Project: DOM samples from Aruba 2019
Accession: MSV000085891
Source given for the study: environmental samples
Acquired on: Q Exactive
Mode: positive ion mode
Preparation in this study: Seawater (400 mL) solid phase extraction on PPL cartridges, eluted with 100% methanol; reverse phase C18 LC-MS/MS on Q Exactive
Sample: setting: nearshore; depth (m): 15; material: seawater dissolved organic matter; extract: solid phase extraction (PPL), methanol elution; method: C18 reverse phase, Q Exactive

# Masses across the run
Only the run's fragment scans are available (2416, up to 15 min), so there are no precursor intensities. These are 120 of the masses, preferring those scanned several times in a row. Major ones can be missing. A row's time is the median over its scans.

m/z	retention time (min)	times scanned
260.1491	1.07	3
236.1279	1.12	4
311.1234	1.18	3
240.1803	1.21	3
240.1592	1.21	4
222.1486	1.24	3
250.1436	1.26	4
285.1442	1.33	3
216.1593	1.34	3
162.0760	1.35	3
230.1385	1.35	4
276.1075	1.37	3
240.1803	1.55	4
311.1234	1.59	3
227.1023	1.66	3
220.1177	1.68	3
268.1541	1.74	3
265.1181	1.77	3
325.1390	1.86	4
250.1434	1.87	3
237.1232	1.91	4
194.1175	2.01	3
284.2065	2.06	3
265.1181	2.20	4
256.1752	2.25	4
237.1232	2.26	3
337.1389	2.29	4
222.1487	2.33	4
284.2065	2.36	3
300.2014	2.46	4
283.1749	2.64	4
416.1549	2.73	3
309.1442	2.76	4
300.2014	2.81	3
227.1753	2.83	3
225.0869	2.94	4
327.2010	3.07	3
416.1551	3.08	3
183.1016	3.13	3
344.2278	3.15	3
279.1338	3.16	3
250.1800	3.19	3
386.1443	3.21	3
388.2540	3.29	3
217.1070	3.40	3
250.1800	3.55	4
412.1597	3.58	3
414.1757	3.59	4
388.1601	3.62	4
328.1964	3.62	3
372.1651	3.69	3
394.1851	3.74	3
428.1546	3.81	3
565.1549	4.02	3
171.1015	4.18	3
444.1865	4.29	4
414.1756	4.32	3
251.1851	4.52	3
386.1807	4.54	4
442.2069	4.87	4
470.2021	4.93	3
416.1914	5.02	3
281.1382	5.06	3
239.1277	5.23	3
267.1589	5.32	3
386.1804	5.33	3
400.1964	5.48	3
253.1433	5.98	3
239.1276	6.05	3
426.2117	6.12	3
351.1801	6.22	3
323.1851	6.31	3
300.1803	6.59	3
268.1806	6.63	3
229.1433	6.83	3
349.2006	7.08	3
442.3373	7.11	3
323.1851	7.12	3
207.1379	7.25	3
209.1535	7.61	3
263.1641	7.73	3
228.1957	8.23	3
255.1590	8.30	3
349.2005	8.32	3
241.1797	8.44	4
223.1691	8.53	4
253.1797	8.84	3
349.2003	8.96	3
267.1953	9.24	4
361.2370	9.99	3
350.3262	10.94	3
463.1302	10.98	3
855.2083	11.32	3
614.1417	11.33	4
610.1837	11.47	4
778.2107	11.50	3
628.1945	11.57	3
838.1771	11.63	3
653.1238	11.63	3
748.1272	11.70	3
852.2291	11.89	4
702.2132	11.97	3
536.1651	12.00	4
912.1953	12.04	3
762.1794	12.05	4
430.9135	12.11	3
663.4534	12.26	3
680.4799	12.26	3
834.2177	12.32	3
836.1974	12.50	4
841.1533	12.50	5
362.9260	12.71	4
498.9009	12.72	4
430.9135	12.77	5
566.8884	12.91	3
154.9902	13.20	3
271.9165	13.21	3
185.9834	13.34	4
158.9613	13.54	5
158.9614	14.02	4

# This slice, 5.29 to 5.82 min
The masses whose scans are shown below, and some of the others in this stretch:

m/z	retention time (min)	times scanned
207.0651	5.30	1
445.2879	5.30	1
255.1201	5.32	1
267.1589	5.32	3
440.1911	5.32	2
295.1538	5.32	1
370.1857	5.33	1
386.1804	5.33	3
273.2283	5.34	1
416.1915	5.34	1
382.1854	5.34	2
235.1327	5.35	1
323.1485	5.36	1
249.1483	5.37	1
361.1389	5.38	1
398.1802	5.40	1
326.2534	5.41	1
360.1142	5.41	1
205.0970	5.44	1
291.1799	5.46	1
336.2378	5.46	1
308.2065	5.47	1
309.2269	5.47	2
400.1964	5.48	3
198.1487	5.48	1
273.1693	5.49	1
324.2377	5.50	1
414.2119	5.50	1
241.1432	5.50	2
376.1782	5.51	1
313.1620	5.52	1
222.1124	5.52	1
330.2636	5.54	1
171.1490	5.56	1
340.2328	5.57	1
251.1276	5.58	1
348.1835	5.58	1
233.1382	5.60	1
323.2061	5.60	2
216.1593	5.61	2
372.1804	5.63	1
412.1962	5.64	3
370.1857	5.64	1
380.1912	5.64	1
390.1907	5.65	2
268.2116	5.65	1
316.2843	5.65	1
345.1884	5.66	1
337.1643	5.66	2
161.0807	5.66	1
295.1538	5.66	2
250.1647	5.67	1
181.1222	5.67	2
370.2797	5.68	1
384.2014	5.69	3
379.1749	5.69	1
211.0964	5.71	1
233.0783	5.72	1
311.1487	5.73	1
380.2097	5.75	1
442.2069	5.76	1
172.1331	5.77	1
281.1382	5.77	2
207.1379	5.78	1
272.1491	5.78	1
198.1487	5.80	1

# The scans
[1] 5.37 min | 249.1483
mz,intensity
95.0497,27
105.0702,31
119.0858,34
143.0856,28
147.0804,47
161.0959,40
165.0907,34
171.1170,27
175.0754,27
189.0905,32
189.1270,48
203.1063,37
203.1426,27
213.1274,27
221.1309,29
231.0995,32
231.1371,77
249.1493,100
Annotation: Ion C15H21O3+, likely [M+H]+ of C15H20O3; structure open. Confidence 0.78.
Peak formulas, by exact mass: 249.1493 = precursor | 213.1274 = C15H17O+ loss of 2 H2O | 203.1426 = C14H19O+ loss of CH2O2 | 203.1063 = C13H15O2+ loss of C2H6O | 189.1270 = C13H17O+ loss of C2H4O2 | 189.0905 = C12H13O2+ loss of C3H8O | 175.0754 = C11H11O2+ loss of C4H10O | 171.1170 = C13H15+ loss of C2H6O3 | 165.0907 = C10H13O2+ loss of C5H8O | 161.0959 = C11H13O+ loss of C4H8O2 | 147.0804 = C10H11O+ loss of C5H10O2 | 143.0856 = C11H11+ loss of C4H10O3 | 119.0858 = C9H11+ loss of C6H10O3 | 105.0702 = C8H9+ loss of C7H12O3 | 95.0497 = C6H7O+ loss of C9H14O2

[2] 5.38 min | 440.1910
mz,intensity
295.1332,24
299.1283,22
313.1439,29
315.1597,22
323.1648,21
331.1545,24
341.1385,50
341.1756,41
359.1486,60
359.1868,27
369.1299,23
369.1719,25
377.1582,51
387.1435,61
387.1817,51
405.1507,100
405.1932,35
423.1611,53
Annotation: Ion C21H30NO9+, likely [M+NH4]+ of C21H26O9; structure open. Confidence 0.96.
Peak formulas, by exact mass: 387.1435 = C21H23O7+ loss of 2 H2O + NH3 | 359.1486 = C20H23O6+ | 341.1385 = C20H21O5+ | 331.1545 = C19H23O5+ loss of C2H7NO4 | 315.1597 = C19H23O4+ loss of C2H7NO5 | 313.1439 = C19H21O4+ | 299.1283 = C18H19O4+ | 295.1332 = C19H19O3+

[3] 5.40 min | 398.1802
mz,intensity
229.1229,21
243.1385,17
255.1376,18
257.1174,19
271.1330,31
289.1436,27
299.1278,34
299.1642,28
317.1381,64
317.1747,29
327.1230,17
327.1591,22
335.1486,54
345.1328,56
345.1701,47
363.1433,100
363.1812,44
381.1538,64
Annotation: Ion C19H28NO8+, likely [M+NH4]+ of C19H24O8; structure open. Confidence 0.97.
Peak formulas, by exact mass: 335.1486 = C18H23O6+ loss of CH5NO2 | 327.1230 = C19H19O5+ | 317.1381 = C18H21O5+ | 299.1278 = C18H19O4+ | 289.1436 = C17H21O4+ loss of C2H7NO4 | 271.1330 = C17H19O3+ | 257.1174 = C16H17O3+ | 255.1376 = C17H19O2+ | 243.1385 = C16H19O2+ loss of C3H9NO6 | 229.1229 = C15H17O2+ loss of C4H11NO6

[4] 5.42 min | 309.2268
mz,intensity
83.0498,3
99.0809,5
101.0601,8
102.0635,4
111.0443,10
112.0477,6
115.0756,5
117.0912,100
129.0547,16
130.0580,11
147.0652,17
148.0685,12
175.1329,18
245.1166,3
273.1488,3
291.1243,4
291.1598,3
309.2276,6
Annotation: Ion C15H33O6+, likely [M+H]+ of C15H32O6; structure open. Confidence 1.00.
Peak formulas, by exact mass: 309.2276 = precursor | 175.1329 = C9H19O3+ loss of C6H14O3 | 147.0652 = C6H11O4+ | 129.0547 = C6H9O3+ | 117.0912 = C6H13O2+ loss of C9H20O4 | 115.0756 = C6H11O2+ | 111.0443 = C6H7O2+ | 101.0601 = C5H9O2+ | 99.0809 = C6H11O+

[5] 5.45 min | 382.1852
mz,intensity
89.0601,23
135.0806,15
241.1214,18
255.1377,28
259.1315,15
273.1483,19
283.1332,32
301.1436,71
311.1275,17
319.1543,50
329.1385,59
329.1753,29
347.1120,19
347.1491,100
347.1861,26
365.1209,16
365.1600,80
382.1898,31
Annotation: Ion C19H28NO7+, likely [M+NH4]+ of C19H24O7; structure open. Confidence 0.96.
Peak formulas, by exact mass: 382.1898 = precursor | 365.1600 = C19H25O7+ loss of NH3 | 347.1491 = C19H23O6+ loss of H2O + NH3 | 329.1385 = C19H21O5+ loss of 2 H2O + NH3 | 319.1543 = C18H23O5+ loss of CH5NO2 | 311.1275 = C19H19O4+ | 301.1436 = C18H21O4+ | 283.1332 = C18H19O3+ | 273.1483 = C17H21O3+ loss of C2H7NO4 | 255.1377 = C17H19O2+ | 135.0806 = C9H11O+ | 89.0601 = C4H9O2+

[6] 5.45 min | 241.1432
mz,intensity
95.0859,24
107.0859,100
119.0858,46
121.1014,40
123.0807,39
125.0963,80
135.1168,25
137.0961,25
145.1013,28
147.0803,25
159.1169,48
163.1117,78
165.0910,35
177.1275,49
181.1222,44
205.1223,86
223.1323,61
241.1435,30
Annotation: Ion C13H21O4+, likely [M+H]+ of C13H20O4; structure open. Confidence 0.86.
Peak formulas, by exact mass: 241.1435 = precursor | 223.1323 = C13H19O3+ loss of H2O | 205.1223 = C13H17O2+ loss of 2 H2O | 181.1222 = C11H17O2+ loss of C2H4O2 | 177.1275 = C12H17O+ loss of CH2O2 + H2O | 165.0910 = C10H13O2+ loss of C3H8O2 | 163.1117 = C11H15O+ loss of C2H6O3 | 159.1169 = C12H15+ | 147.0803 = C10H11O+ | 145.1013 = C11H13+ | 137.0961 = C9H13O+ loss of C4H8O3 | 135.1168 = C10H15+ loss of C3H6O4 | 125.0963 = C8H13O+ loss of C5H8O3 | 123.0807 = C8H11O+ loss of C5H10O3 | 121.1014 = C9H13+ loss of C4H8O4 | 119.0858 = C9H11+ loss of C4H10O4 | 107.0859 = C8H11+ loss of C5H10O4 | 95.0859 = C7H11+ loss of C6H10O4

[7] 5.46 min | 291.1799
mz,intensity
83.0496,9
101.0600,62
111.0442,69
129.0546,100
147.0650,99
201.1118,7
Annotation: Ion C14H27O6+, likely [M+H]+ of C14H26O6; structure open. Confidence 0.99. Likely class: Fatty Acyls.
Peak formulas, by exact mass: 201.1118 = C10H17O4+ loss of C4H10O2 | 147.0650 = C6H11O4+ loss of C8H16O2 | 129.0546 = C6H9O3+ loss of C8H18O3 | 111.0442 = C6H7O2+ | 101.0600 = C5H9O2+ loss of C9H18O4 | 83.0496 = C5H7O+

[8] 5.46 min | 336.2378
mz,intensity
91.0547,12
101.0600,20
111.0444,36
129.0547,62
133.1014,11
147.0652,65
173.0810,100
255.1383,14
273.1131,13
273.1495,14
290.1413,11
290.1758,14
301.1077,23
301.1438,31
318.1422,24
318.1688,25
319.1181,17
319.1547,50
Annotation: Ion C16H34NO6+, likely [M+NH4]+ of C16H30O6; structure open. Confidence 0.90.
Peak formulas, by exact mass: 173.0810 = C8H13O4+ | 147.0652 = C6H11O4+ loss of C10H23NO2 | 133.1014 = C10H13+ | 129.0547 = C6H9O3+ | 111.0444 = C6H7O2+ | 101.0600 = C5H9O2+ | 91.0547 = C7H7+

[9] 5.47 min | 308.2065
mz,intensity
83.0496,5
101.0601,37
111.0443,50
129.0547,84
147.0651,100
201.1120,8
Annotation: Elutes with scan 7, and the two masses fit one molecule, C14H26O6, as [M+H]+ there and [M+NH4]+ here. So this ion is probably C14H30NO6+.
Ranked candidates for C14H26O6 [M+NH4]+: AA-BD2 linear, O=C(CCCCC(=O)OCCCCO)OCCCCO, p=8% | bis(1-hydroxybutyl) hexanedioate, CCCC(O)OC(=O)CCCCC(=O)OC(O)CCC, p=5% | other, p=87%
Peak formulas, by exact mass: 147.0651 = C6H11O4+ loss of C8H19NO2 | 129.0547 = C6H9O3+ | 111.0443 = C6H7O2+ | 101.0601 = C5H9O2+ | 83.0496 = C5H7O+

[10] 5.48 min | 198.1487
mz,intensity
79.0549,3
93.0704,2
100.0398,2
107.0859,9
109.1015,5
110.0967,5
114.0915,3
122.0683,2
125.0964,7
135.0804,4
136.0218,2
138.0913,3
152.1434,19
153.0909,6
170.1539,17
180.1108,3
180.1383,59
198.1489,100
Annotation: Composition C11H20NO2+; not identified further. Confidence 0.99.
Peak formulas, by exact mass: 198.1489 = precursor | 180.1383 = C11H18NO+ loss of H2O | 170.1539 = C10H20NO+ loss of CO | 153.0909 = C9H13O2+ loss of C2H7N | 152.1434 = C10H18N+ loss of CH2O2 | 138.0913 = C8H12NO+ loss of C3H8O | 135.0804 = C9H11O+ | 125.0964 = C8H13O+ loss of C3H7NO | 114.0915 = C6H12NO+ loss of C5H8O | 110.0967 = C7H12N+ loss of C4H8O2 | 109.1015 = C8H13+ loss of C3H7NO2 | 107.0859 = C8H11+ loss of C3H9NO2 | 100.0398 = C4H6NO2+ loss of C7H14 | 93.0704 = C7H9+ loss of C4H11NO2 | 79.0549 = C6H7+ loss of C5H13NO2

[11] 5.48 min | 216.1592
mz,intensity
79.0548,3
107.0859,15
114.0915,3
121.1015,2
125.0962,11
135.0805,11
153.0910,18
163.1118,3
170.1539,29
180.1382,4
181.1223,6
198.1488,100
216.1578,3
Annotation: Ion C11H22NO3+, likely [M+H]+ of C11H21NO3; structure open. Confidence 0.97. Likely class: Fatty Acyls.
Ranked candidates for C11H21NO3 [M+H]+: CN(C)C(=O)CCCCCCCC(=O)O (in silico), p=22% | other, p=78%
Peak formulas, by exact mass: 216.1578 = precursor | 198.1488 = C11H20NO2+ loss of H2O | 181.1223 = C11H17O2+ loss of H2O + NH3 | 170.1539 = C10H20NO+ loss of CH2O2 | 153.0910 = C9H13O2+ | 135.0805 = C9H11O+ | 125.0962 = C8H13O+ loss of C3H9NO2 | 107.0859 = C8H11+

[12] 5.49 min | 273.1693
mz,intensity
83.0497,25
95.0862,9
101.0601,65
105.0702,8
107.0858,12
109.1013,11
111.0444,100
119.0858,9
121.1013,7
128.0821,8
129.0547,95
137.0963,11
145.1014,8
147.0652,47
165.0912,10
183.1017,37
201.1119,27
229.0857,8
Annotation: Comes out with scan 7, and together they fit one molecule, C14H26O6, as [M+H]+ there and [M+H-H2O]+ here. That would make the ion C14H25O5+.
Peak formulas, by exact mass: 201.1119 = C10H17O4+ loss of C4H8O | 183.1017 = C10H15O3+ loss of C4H10O2 | 147.0652 = C6H11O4+ loss of C8H14O | 145.1014 = C11H13+ | 137.0963 = C9H13O+ loss of C5H12O4 | 129.0547 = C6H9O3+ loss of C8H16O2 | 121.1013 = C9H13+ loss of C5H12O5 | 119.0858 = C9H11+ | 111.0444 = C6H7O2+ loss of C8H18O3 | 109.1013 = C8H13+ loss of C6H12O5 | 107.0858 = C8H11+ loss of C6H14O5 | 105.0702 = C8H9+ | 101.0601 = C5H9O2+ loss of C9H16O3 | 95.0862 = C7H11+ loss of C7H14O5 | 83.0497 = C5H7O+ loss of C9H18O4

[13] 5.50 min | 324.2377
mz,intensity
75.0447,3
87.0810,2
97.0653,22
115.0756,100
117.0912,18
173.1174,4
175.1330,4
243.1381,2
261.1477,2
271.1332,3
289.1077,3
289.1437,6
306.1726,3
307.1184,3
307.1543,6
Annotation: Ion C15H34NO6+, likely [M+NH4]+ of C15H30O6; structure open. Confidence 1.00.
Peak formulas, by exact mass: 117.0912 = C6H13O2+ | 115.0756 = C6H11O2+ | 97.0653 = C6H9O+

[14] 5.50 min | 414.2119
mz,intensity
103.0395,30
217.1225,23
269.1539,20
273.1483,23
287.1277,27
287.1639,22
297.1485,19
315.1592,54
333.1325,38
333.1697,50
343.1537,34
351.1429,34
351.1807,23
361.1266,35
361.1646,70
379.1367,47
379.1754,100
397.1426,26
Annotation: Ion C20H32NO8+, likely [M+NH4]+ of C20H28O8; structure open. Confidence 0.93.
Peak formulas, by exact mass: 379.1754 = C20H27O7+ loss of H2O + NH3 | 361.1646 = C20H25O6+ loss of 2 H2O + NH3 | 351.1807 = C19H27O6+ loss of CH5NO2 | 343.1537 = C20H23O5+ | 333.1697 = C19H25O5+ | 315.1592 = C19H23O4+ | 297.1485 = C19H21O3+ | 287.1639 = C18H23O3+ | 287.1277 = C17H19O4+ | 273.1483 = C17H21O3+ | 269.1539 = C18H21O2+ | 217.1225 = C14H17O2+ loss of C6H15NO6 | 103.0395 = C4H7O3+

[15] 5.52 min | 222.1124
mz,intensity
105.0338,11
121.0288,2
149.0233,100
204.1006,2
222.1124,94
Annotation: Composition C12H16NO3+; not identified further. Confidence 1.00.
Peak formulas, by exact mass: 222.1124 = precursor | 149.0233 = C8H5O3+ loss of C4H11N | 105.0338 = C7H5O+ loss of C5H11NO2

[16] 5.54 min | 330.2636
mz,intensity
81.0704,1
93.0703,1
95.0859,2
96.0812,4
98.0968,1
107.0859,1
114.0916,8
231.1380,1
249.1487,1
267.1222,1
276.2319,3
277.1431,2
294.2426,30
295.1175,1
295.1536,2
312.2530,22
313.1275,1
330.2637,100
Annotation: Ion C18H36NO4+, likely [M+H]+ of C18H35NO4; structure open. Confidence 0.92.
Peak formulas, by exact mass: 330.2637 = precursor | 312.2530 = C18H34NO3+ loss of H2O | 294.2426 = C18H32NO2+ loss of 2 H2O | 276.2319 = C18H30NO+ loss of 3 H2O | 114.0916 = C6H12NO+ | 107.0859 = C8H11+ | 98.0968 = C6H12N+ | 96.0812 = C6H10N+ | 95.0859 = C7H11+ | 81.0704 = C6H9+

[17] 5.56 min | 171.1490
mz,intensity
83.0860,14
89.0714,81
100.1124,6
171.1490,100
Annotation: Ion C9H19N2O+, likely [M+H]+ of C9H18N2O; structure open. Confidence 0.94.
Ranked candidates for C9H18N2O [M+H]+: 2-amino-N-cyclohexylpropanamide, CC(N)C(=O)NC1CCCCC1, p=8% | 2-(methylamino)-N-(1-methylcyclopentyl)acetamide, CNCC(=O)NC1(C)CCCC1, p=4% | 1-Cyclohexyl-3-ethylurea, CCNC(=O)NC1CCCCC1, p=4% | other, p=84%
Peak formulas, by exact mass: 171.1490 = precursor | 100.1124 = C6H14N+ loss of C3H5NO | 89.0714 = C3H9N2O+ loss of C6H10 | 83.0860 = C6H11+ loss of C3H8N2O

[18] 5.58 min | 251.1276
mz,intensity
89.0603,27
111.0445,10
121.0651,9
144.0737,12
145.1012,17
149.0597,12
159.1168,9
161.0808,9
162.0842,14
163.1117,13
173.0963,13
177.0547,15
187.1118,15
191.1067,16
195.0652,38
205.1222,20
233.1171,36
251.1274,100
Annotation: Ion C14H19O4+, likely [M+H]+ of C14H18O4; structure open. Confidence 0.89.
Peak formulas, by exact mass: 251.1274 = precursor | 233.1171 = C14H17O3+ loss of H2O | 205.1222 = C13H17O2+ loss of CH2O2 | 195.0652 = C10H11O4+ loss of C4H8 | 191.1067 = C12H15O2+ loss of C2H4O2 | 187.1118 = C13H15O+ loss of CH2O2 + H2O | 177.0547 = C10H9O3+ loss of C4H10O | 173.0963 = C12H13O+ loss of C2H6O3 | 163.1117 = C11H15O+ loss of C3H4O3 | 161.0808 = C7H13O4+ loss of C7H6 | 159.1168 = C12H15+ loss of C2H4O4 | 149.0597 = C9H9O2+ loss of C5H10O2 | 145.1012 = C11H13+ loss of C3H6O4 | 121.0651 = C8H9O+ loss of C6H10O3 | 111.0445 = C6H7O2+ loss of C8H12O2

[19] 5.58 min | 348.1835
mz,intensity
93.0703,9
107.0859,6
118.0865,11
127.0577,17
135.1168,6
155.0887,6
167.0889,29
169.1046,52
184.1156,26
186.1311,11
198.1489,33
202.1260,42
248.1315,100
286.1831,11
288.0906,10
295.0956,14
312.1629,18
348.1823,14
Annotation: Ion C16H30NO5S+, likely [M+H]+ of C16H29NO5S; structure open. Confidence 0.84. Likely class: Carboxylic acids and derivatives.
Peak formulas, by exact mass: 348.1823 = precursor | 312.1629 = C16H26NO3S+ loss of 2 H2O | 286.1831 = C15H28NO2S+ loss of CH2O3 | 248.1315 = C11H22NO3S+ loss of C5H8O2 | 202.1260 = C10H20NOS+ loss of C6H10O4 | 198.1489 = C11H20NO2+ loss of C5H10O3S | 186.1311 = C10H20NS+ loss of C6H10O5 | 184.1156 = C10H18NS+ loss of C6H12O5 | 169.1046 = C10H17S+ loss of C6H13NO5 | 167.0889 = C10H15S+ loss of C6H15NO5 | 155.0887 = C9H15S+ loss of C7H15NO5 | 135.1168 = C10H15+ | 127.0577 = C7H11S+ | 118.0865 = C5H12NO2+ | 107.0859 = C8H11+ | 93.0703 = C7H9+

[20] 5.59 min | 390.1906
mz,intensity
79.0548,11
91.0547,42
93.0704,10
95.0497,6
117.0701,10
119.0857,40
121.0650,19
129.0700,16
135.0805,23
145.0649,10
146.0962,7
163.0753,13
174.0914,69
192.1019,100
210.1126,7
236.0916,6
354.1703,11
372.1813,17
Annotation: Ion C21H28NO6+, likely [M+H]+ of C21H27NO6; structure open. Confidence 0.81.
Peak formulas, by exact mass: 372.1813 = C21H26NO5+ loss of H2O | 354.1703 = C21H24NO4+ loss of 2 H2O | 236.0916 = C12H14NO4+ loss of C9H14O2 | 210.1126 = C11H16NO3+ loss of C10H12O3 | 192.1019 = C11H14NO2+ loss of C10H14O4 | 174.0914 = C11H12NO+ | 163.0753 = C10H11O2+ | 146.0962 = C10H12N+ | 145.0649 = C10H9O+ | 135.0805 = C9H11O+ | 129.0700 = C10H9+ | 121.0650 = C8H9O+ | 119.0857 = C9H11+ | 117.0701 = C9H9+ | 95.0497 = C6H7O+ | 93.0704 = C7H9+ | 91.0547 = C7H7+ | 79.0548 = C6H7+

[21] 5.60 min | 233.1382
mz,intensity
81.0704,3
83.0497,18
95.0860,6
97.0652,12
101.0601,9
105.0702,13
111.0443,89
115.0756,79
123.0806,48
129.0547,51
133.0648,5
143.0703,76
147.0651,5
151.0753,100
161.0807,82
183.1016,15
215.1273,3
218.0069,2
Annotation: Ion C11H21O5+, likely [M+H]+ of C11H20O5; structure open. Confidence 0.99. Likely class: Hydroxy acids and derivatives.
Ranked candidates for C11H20O5 [M+H]+: 6-O-(4-hydroxybutyl) 1-O-methyl hexanedioate, COC(=O)CCCCC(=O)OCCCCO, p=15% | 7-(4-hydroxybutoxy)-7-oxoheptanoic acid, O=C(O)CCCCCC(=O)OCCCCO, p=9% | 7-(3-hydroxybutoxy)-7-oxoheptanoic acid, CC(O)CCOC(=O)CCCCCC(=O)O, p=4% | other, p=72%
Peak formulas, by exact mass: 183.1016 = C10H15O3+ | 161.0807 = C7H13O4+ loss of C4H8O | 151.0753 = C9H11O2+ | 147.0651 = C6H11O4+ loss of C5H10O | 143.0703 = C7H11O3+ loss of C4H10O2 | 133.0648 = C9H9O+ | 129.0547 = C6H9O3+ loss of C5H12O2 | 123.0806 = C8H11O+ | 115.0756 = C6H11O2+ loss of C5H10O3 | 111.0443 = C6H7O2+ | 105.0702 = C8H9+ | 101.0601 = C5H9O2+ loss of C6H12O3 | 97.0652 = C6H9O+ loss of C5H12O4 | 95.0860 = C7H11+ loss of C4H10O5 | 83.0497 = C5H7O+ loss of C6H14O4

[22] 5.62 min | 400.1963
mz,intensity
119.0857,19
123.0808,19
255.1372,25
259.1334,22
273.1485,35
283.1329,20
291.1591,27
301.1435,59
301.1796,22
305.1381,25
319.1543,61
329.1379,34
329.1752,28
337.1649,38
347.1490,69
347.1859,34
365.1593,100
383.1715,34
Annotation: Ion C19H30NO8+, likely [M+NH4]+ of C19H26O8; structure open. Confidence 0.93.
Peak formulas, by exact mass: 383.1715 = C19H27O8+ loss of NH3 | 365.1593 = C19H25O7+ loss of H2O + NH3 | 347.1490 = C19H23O6+ loss of 2 H2O + NH3 | 337.1649 = C18H25O6+ loss of CH5NO2 | 319.1543 = C18H23O5+ | 305.1381 = C17H21O5+ | 301.1435 = C18H21O4+ | 291.1591 = C17H23O4+ loss of C2H7NO4 | 283.1329 = C18H19O3+ | 273.1485 = C17H21O3+ | 259.1334 = C16H19O3+ | 123.0808 = C8H11O+ | 119.0857 = C9H11+

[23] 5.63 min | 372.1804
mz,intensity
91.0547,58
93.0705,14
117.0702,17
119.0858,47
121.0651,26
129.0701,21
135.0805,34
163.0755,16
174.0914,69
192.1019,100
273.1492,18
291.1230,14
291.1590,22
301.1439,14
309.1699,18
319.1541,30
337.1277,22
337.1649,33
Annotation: Elutes with scan 20, and the two masses fit one molecule, C21H27NO6, as [M+H]+ there and [M+H-H2O]+ here. The ion is then C21H26NO5+.
Peak formulas, by exact mass: 319.1541 = C18H23O5+ loss of C3H3N | 301.1439 = C18H21O4+ loss of C3H5NO | 291.1590 = C17H23O4+ loss of C4H3NO | 291.1230 = C16H19O5+ loss of C5H7N | 273.1492 = C17H21O3+ loss of C4H5NO2 | 192.1019 = C11H14NO2+ loss of C10H12O3 | 174.0914 = C11H12NO+ loss of C10H14O4 | 163.0755 = C10H11O2+ | 135.0805 = C9H11O+ | 129.0701 = C10H9+ | 121.0651 = C8H9O+ | 119.0858 = C9H11+ | 117.0702 = C9H9+ | 93.0705 = C7H9+ | 91.0547 = C7H7+

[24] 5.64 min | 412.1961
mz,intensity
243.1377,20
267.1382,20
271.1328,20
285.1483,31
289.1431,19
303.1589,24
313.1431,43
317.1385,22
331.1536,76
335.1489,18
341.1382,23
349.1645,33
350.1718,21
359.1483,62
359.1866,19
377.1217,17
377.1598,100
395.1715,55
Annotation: Ion C20H30NO8+, likely [M+NH4]+ of C20H26O8; structure open. Confidence 0.97.
Peak formulas, by exact mass: 395.1715 = C20H27O8+ loss of NH3 | 377.1598 = C20H25O7+ loss of H2O + NH3 | 349.1645 = C19H25O6+ loss of CH5NO2 | 341.1382 = C20H21O5+ | 335.1489 = C18H23O6+ loss of C2H7NO2 | 331.1536 = C19H23O5+ | 317.1385 = C18H21O5+ | 313.1431 = C19H21O4+ | 303.1589 = C18H23O4+ loss of C2H7NO4 | 289.1431 = C17H21O4+ loss of C3H9NO4 | 285.1483 = C18H21O3+ | 271.1328 = C17H19O3+ | 267.1382 = C18H19O2+ | 243.1377 = C16H19O2+ loss of C4H11NO6

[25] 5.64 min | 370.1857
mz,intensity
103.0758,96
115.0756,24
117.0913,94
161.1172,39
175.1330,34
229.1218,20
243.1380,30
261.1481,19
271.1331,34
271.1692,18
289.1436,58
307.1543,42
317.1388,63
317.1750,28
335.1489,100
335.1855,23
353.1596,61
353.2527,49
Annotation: Ion C18H28NO7+, likely [M+NH4]+ of C18H24O7; structure open. Confidence 0.98.
Peak formulas, by exact mass: 353.1596 = C18H25O7+ loss of NH3 | 335.1489 = C18H23O6+ loss of H2O + NH3 | 317.1388 = C18H21O5+ loss of 2 H2O + NH3 | 307.1543 = C17H23O5+ loss of CH5NO2 | 289.1436 = C17H21O4+ | 271.1331 = C17H19O3+ | 261.1481 = C16H21O3+ loss of C2H7NO4 | 243.1380 = C16H19O2+ | 229.1218 = C15H17O2+ | 175.1330 = C9H19O3+ loss of C9H9NO4 | 161.1172 = C8H17O3+ | 117.0913 = C6H13O2+ | 115.0756 = C6H11O2+ | 103.0758 = C5H11O2+

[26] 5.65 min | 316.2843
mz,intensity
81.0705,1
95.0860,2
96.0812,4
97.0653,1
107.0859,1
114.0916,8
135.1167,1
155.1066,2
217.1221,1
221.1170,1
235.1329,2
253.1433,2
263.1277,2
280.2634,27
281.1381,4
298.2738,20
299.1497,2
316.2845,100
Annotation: Ion C18H38NO3+, likely [M+H]+ of C18H37NO3; structure open. Confidence 0.90.
Peak formulas, by exact mass: 316.2845 = precursor | 298.2738 = C18H36NO2+ loss of H2O | 280.2634 = C18H34NO+ loss of 2 H2O | 155.1066 = C9H15O2+ | 114.0916 = C6H12NO+ | 96.0812 = C6H10N+ | 95.0860 = C7H11+ | 81.0705 = C6H9+

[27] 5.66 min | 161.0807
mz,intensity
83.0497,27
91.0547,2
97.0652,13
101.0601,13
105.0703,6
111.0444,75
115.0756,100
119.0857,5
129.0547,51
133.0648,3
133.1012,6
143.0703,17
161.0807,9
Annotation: Composition C7H13O4+; not identified further. Confidence 1.00.
Peak formulas, by exact mass: 161.0807 = precursor | 143.0703 = C7H11O3+ loss of H2O | 129.0547 = C6H9O3+ loss of CH4O | 115.0756 = C6H11O2+ loss of CH2O2 | 111.0444 = C6H7O2+ | 101.0601 = C5H9O2+ loss of C2H4O2 | 97.0652 = C6H9O+ loss of CH2O2 + H2O | 83.0497 = C5H7O+ loss of C2H6O3

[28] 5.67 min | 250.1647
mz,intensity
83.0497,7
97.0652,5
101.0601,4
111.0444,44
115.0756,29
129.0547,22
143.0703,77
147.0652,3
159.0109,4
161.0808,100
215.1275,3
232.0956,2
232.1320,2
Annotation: Elutes with scan 21, and the two masses fit one molecule, C11H20O5, as [M+H]+ there and [M+NH4]+ here. The ion is then C11H24NO5+.
Ranked candidates for C11H20O5 [M+NH4]+: 7-(4-hydroxybutoxy)-7-oxoheptanoic acid, O=C(O)CCCCCC(=O)OCCCCO, p=11% | 6-O-(4-hydroxybutyl) 1-O-methyl hexanedioate, COC(=O)CCCCC(=O)OCCCCO, p=8% | other, p=81%
Peak formulas, by exact mass: 161.0808 = C7H13O4+ loss of C4H11NO | 129.0547 = C6H9O3+ | 115.0756 = C6H11O2+ loss of C5H13NO3 | 111.0444 = C6H7O2+ | 97.0652 = C6H9O+ | 83.0497 = C5H7O+

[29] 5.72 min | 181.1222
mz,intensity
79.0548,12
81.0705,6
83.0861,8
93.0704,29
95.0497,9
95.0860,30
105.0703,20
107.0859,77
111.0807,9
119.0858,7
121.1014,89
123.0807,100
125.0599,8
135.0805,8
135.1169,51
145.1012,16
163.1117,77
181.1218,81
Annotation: Composition C11H17O2+; not identified further. May be an in-source fragment. Confidence 1.00.
Peak formulas, by exact mass: 181.1218 = precursor | 163.1117 = C11H15O+ loss of H2O | 145.1012 = C11H13+ loss of 2 H2O | 135.1169 = C10H15+ loss of CH2O2 | 135.0805 = C9H11O+ loss of C2H6O | 125.0599 = C7H9O2+ loss of C4H8 | 123.0807 = C8H11O+ loss of C3H6O | 121.1014 = C9H13+ loss of C2H4O2 | 119.0858 = C9H11+ loss of C2H6O2 | 111.0807 = C7H11O+ loss of C4H6O | 107.0859 = C8H11+ loss of C3H6O2 | 105.0703 = C8H9+ loss of C3H8O2 | 95.0860 = C7H11+ loss of C4H6O2 | 95.0497 = C6H7O+ loss of C5H10O | 93.0704 = C7H9+ loss of C4H8O2 | 83.0861 = C6H11+ loss of C5H6O2 | 81.0705 = C6H9+ loss of C5H8O2 | 79.0548 = C6H7+ loss of C5H10O2

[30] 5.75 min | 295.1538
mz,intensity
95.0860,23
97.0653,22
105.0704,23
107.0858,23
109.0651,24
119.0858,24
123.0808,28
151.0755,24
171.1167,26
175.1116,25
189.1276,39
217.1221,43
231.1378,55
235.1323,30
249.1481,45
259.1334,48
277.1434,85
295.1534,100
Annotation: Ion C16H23O5+, likely [M+H]+ of C16H22O5; structure open. Confidence 0.82.
Ranked candidates for C16H22O5 [M+H]+: CC1=C(C=O)OC2OC3(C)CCC4C(C)CCC1C24OO3, p=12% | CC=C1C(=O)OC2OC3(C)CCC4C(C)CCC1C24OO3, p=3% | other, p=85%
Peak formulas, by exact mass: 295.1534 = precursor | 277.1434 = C16H21O4+ loss of H2O | 259.1334 = C16H19O3+ loss of 2 H2O | 249.1481 = C15H21O3+ loss of CH2O2 | 235.1323 = C14H19O3+ loss of C2H4O2 | 231.1378 = C15H19O2+ loss of CH2O2 + H2O | 217.1221 = C14H17O2+ loss of C2H6O3 | 189.1276 = C13H17O+ loss of C3H6O4 | 175.1116 = C12H15O+ loss of C4H8O4 | 171.1167 = C13H15+ loss of C3H8O5 | 151.0755 = C9H11O2+ loss of C7H12O3 | 123.0808 = C8H11O+ loss of C8H12O4 | 119.0858 = C9H11+ loss of C7H12O5 | 109.0651 = C7H9O+ loss of C9H14O4 | 107.0858 = C8H11+ loss of C8H12O5 | 105.0704 = C8H9+ loss of C8H14O5 | 97.0653 = C6H9O+ loss of C10H14O4 | 95.0860 = C7H11+

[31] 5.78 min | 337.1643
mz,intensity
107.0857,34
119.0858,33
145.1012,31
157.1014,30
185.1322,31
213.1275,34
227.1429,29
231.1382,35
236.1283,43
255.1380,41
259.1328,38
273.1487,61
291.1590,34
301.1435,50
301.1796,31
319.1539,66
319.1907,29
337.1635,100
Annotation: Ion C18H25O6+, likely [M+H]+ of C18H24O6; structure open. Confidence 0.95.
Peak formulas, by exact mass: 337.1635 = precursor | 319.1539 = C18H23O5+ loss of H2O | 301.1435 = C18H21O4+ loss of 2 H2O | 291.1590 = C17H23O4+ loss of CH2O2 | 273.1487 = C17H21O3+ loss of CH2O2 + H2O | 259.1328 = C16H19O3+ loss of C2H6O3 | 255.1380 = C17H19O2+ | 231.1382 = C15H19O2+ loss of C3H6O4 | 227.1429 = C16H19O+ loss of C2H6O5 | 213.1275 = C15H17O+ loss of C3H8O5 | 185.1322 = C14H17+ loss of C4H8O6 | 157.1014 = C12H13+ loss of C6H12O6 | 145.1012 = C11H13+ loss of C7H12O6 | 119.0858 = C9H11+ | 107.0857 = C8H11+

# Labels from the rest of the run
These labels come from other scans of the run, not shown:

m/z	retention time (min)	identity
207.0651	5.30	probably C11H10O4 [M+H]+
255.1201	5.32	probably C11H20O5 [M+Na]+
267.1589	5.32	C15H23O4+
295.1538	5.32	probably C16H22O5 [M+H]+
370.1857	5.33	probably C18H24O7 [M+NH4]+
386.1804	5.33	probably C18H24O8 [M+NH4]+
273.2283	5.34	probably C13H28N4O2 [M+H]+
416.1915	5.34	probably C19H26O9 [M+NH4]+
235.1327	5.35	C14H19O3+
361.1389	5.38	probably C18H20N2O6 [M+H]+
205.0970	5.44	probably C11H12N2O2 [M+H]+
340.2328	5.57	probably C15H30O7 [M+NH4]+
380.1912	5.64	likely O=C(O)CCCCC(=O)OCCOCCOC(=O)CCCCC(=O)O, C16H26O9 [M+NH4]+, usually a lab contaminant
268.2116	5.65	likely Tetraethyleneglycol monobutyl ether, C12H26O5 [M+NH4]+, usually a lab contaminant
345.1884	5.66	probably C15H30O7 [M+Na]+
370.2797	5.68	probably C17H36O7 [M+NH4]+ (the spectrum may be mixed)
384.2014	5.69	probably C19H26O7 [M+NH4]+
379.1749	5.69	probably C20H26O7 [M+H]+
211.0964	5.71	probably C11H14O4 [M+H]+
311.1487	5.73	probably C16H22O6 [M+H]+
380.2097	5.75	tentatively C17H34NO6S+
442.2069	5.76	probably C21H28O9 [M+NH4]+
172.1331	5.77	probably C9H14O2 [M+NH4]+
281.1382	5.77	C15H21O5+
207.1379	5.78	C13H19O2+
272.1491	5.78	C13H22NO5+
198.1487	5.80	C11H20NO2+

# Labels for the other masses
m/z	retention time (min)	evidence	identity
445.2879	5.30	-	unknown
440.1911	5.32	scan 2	probably C21H26O9 [M+NH4]+
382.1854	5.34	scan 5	probably C19H24O7 [M+NH4]+
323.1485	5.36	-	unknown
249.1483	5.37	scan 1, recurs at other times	probably C15H20O3 [M+H]+ (perhaps background, or a peak's tail)
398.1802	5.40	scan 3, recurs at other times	probably C19H24O8 [M+NH4]+ (perhaps background, or a peak's tail)
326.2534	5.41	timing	probably [M+NH4]+ of the molecule that gives 309.2269 (C15H32O6)
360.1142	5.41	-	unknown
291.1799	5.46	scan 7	probably C14H26O6 [M+H]+
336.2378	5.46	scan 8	probably C16H30O6 [M+NH4]+
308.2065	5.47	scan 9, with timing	probably [M+NH4]+ of the molecule that gives 291.1799 (C14H26O6)
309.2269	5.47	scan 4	probably C15H32O6 [M+H]+
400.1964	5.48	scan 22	probably C19H26O8 [M+NH4]+
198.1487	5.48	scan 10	C11H20NO2+
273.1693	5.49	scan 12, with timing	probably [M+H-H2O]+ of the molecule that gives 291.1799 (C14H26O6)
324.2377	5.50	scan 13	probably C15H30O6 [M+NH4]+
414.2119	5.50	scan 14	probably C20H28O8 [M+NH4]+
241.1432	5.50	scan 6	probably C13H20O4 [M+H]+
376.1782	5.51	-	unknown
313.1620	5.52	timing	probably [M+Na]+ of the molecule that gives 291.1799 (C14H26O6)
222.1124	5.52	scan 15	C12H16NO3+
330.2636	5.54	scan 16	probably C18H35NO4 [M+H]+
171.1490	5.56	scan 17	probably C9H18N2O [M+H]+
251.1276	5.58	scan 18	probably C14H18O4 [M+H]+
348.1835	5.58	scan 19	probably C16H29NO5S [M+H]+
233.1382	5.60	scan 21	probably C11H20O5 [M+H]+
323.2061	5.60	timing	probably [M+H]+ of the molecule that gives 340.2328 (C15H30O7)
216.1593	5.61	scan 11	probably C11H21NO3 [M+H]+
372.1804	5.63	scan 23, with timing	probably [M+H-H2O]+ of the molecule that gives 390.1907 (C21H27NO6)
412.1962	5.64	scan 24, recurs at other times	probably C20H26O8 [M+NH4]+ (perhaps background, or a peak's tail)
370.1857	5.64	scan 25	probably C18H24O7 [M+NH4]+
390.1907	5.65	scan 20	probably C21H27NO6 [M+H]+
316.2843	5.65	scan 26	probably C18H37NO3 [M+H]+
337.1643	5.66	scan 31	probably C18H24O6 [M+H]+
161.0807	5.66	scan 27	C7H13O4+
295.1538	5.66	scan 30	probably C16H22O5 [M+H]+
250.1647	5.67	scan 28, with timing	probably [M+NH4]+ of the molecule that gives 233.1382 (C11H20O5)
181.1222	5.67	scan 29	C11H17O2+
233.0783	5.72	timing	probably [M+Na]+ of the molecule that gives 211.0964 (C11H14O4)

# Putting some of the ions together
- At 5.46 min, 4 masses probably come from one molecule, C14H26O6: 291.1799 [M+H]+, 313.1620 [M+Na]+, 308.2065 [M+NH4]+ and 273.1693 [M+H-H2O]+.
- At 5.47 min, 2 masses probably come from one molecule, C15H32O6: 309.2269 [M+H]+ and 326.2534 [M+NH4]+.
- At 5.57 min, 2 masses probably come from one molecule, C15H30O7: 340.2328 [M+NH4]+ and 323.2061 [M+H]+.
- At 5.60 min, 2 masses probably come from one molecule, C11H20O5: 233.1382 [M+H]+ and 250.1647 [M+NH4]+.
- At 5.65 min, 2 masses probably come from one molecule, C21H27NO6: 390.1907 [M+H]+ and 372.1804 [M+H-H2O]+.
- At 5.71 min, 2 masses probably come from one molecule, C11H14O4: 211.0964 [M+H]+ and 233.0783 [M+Na]+.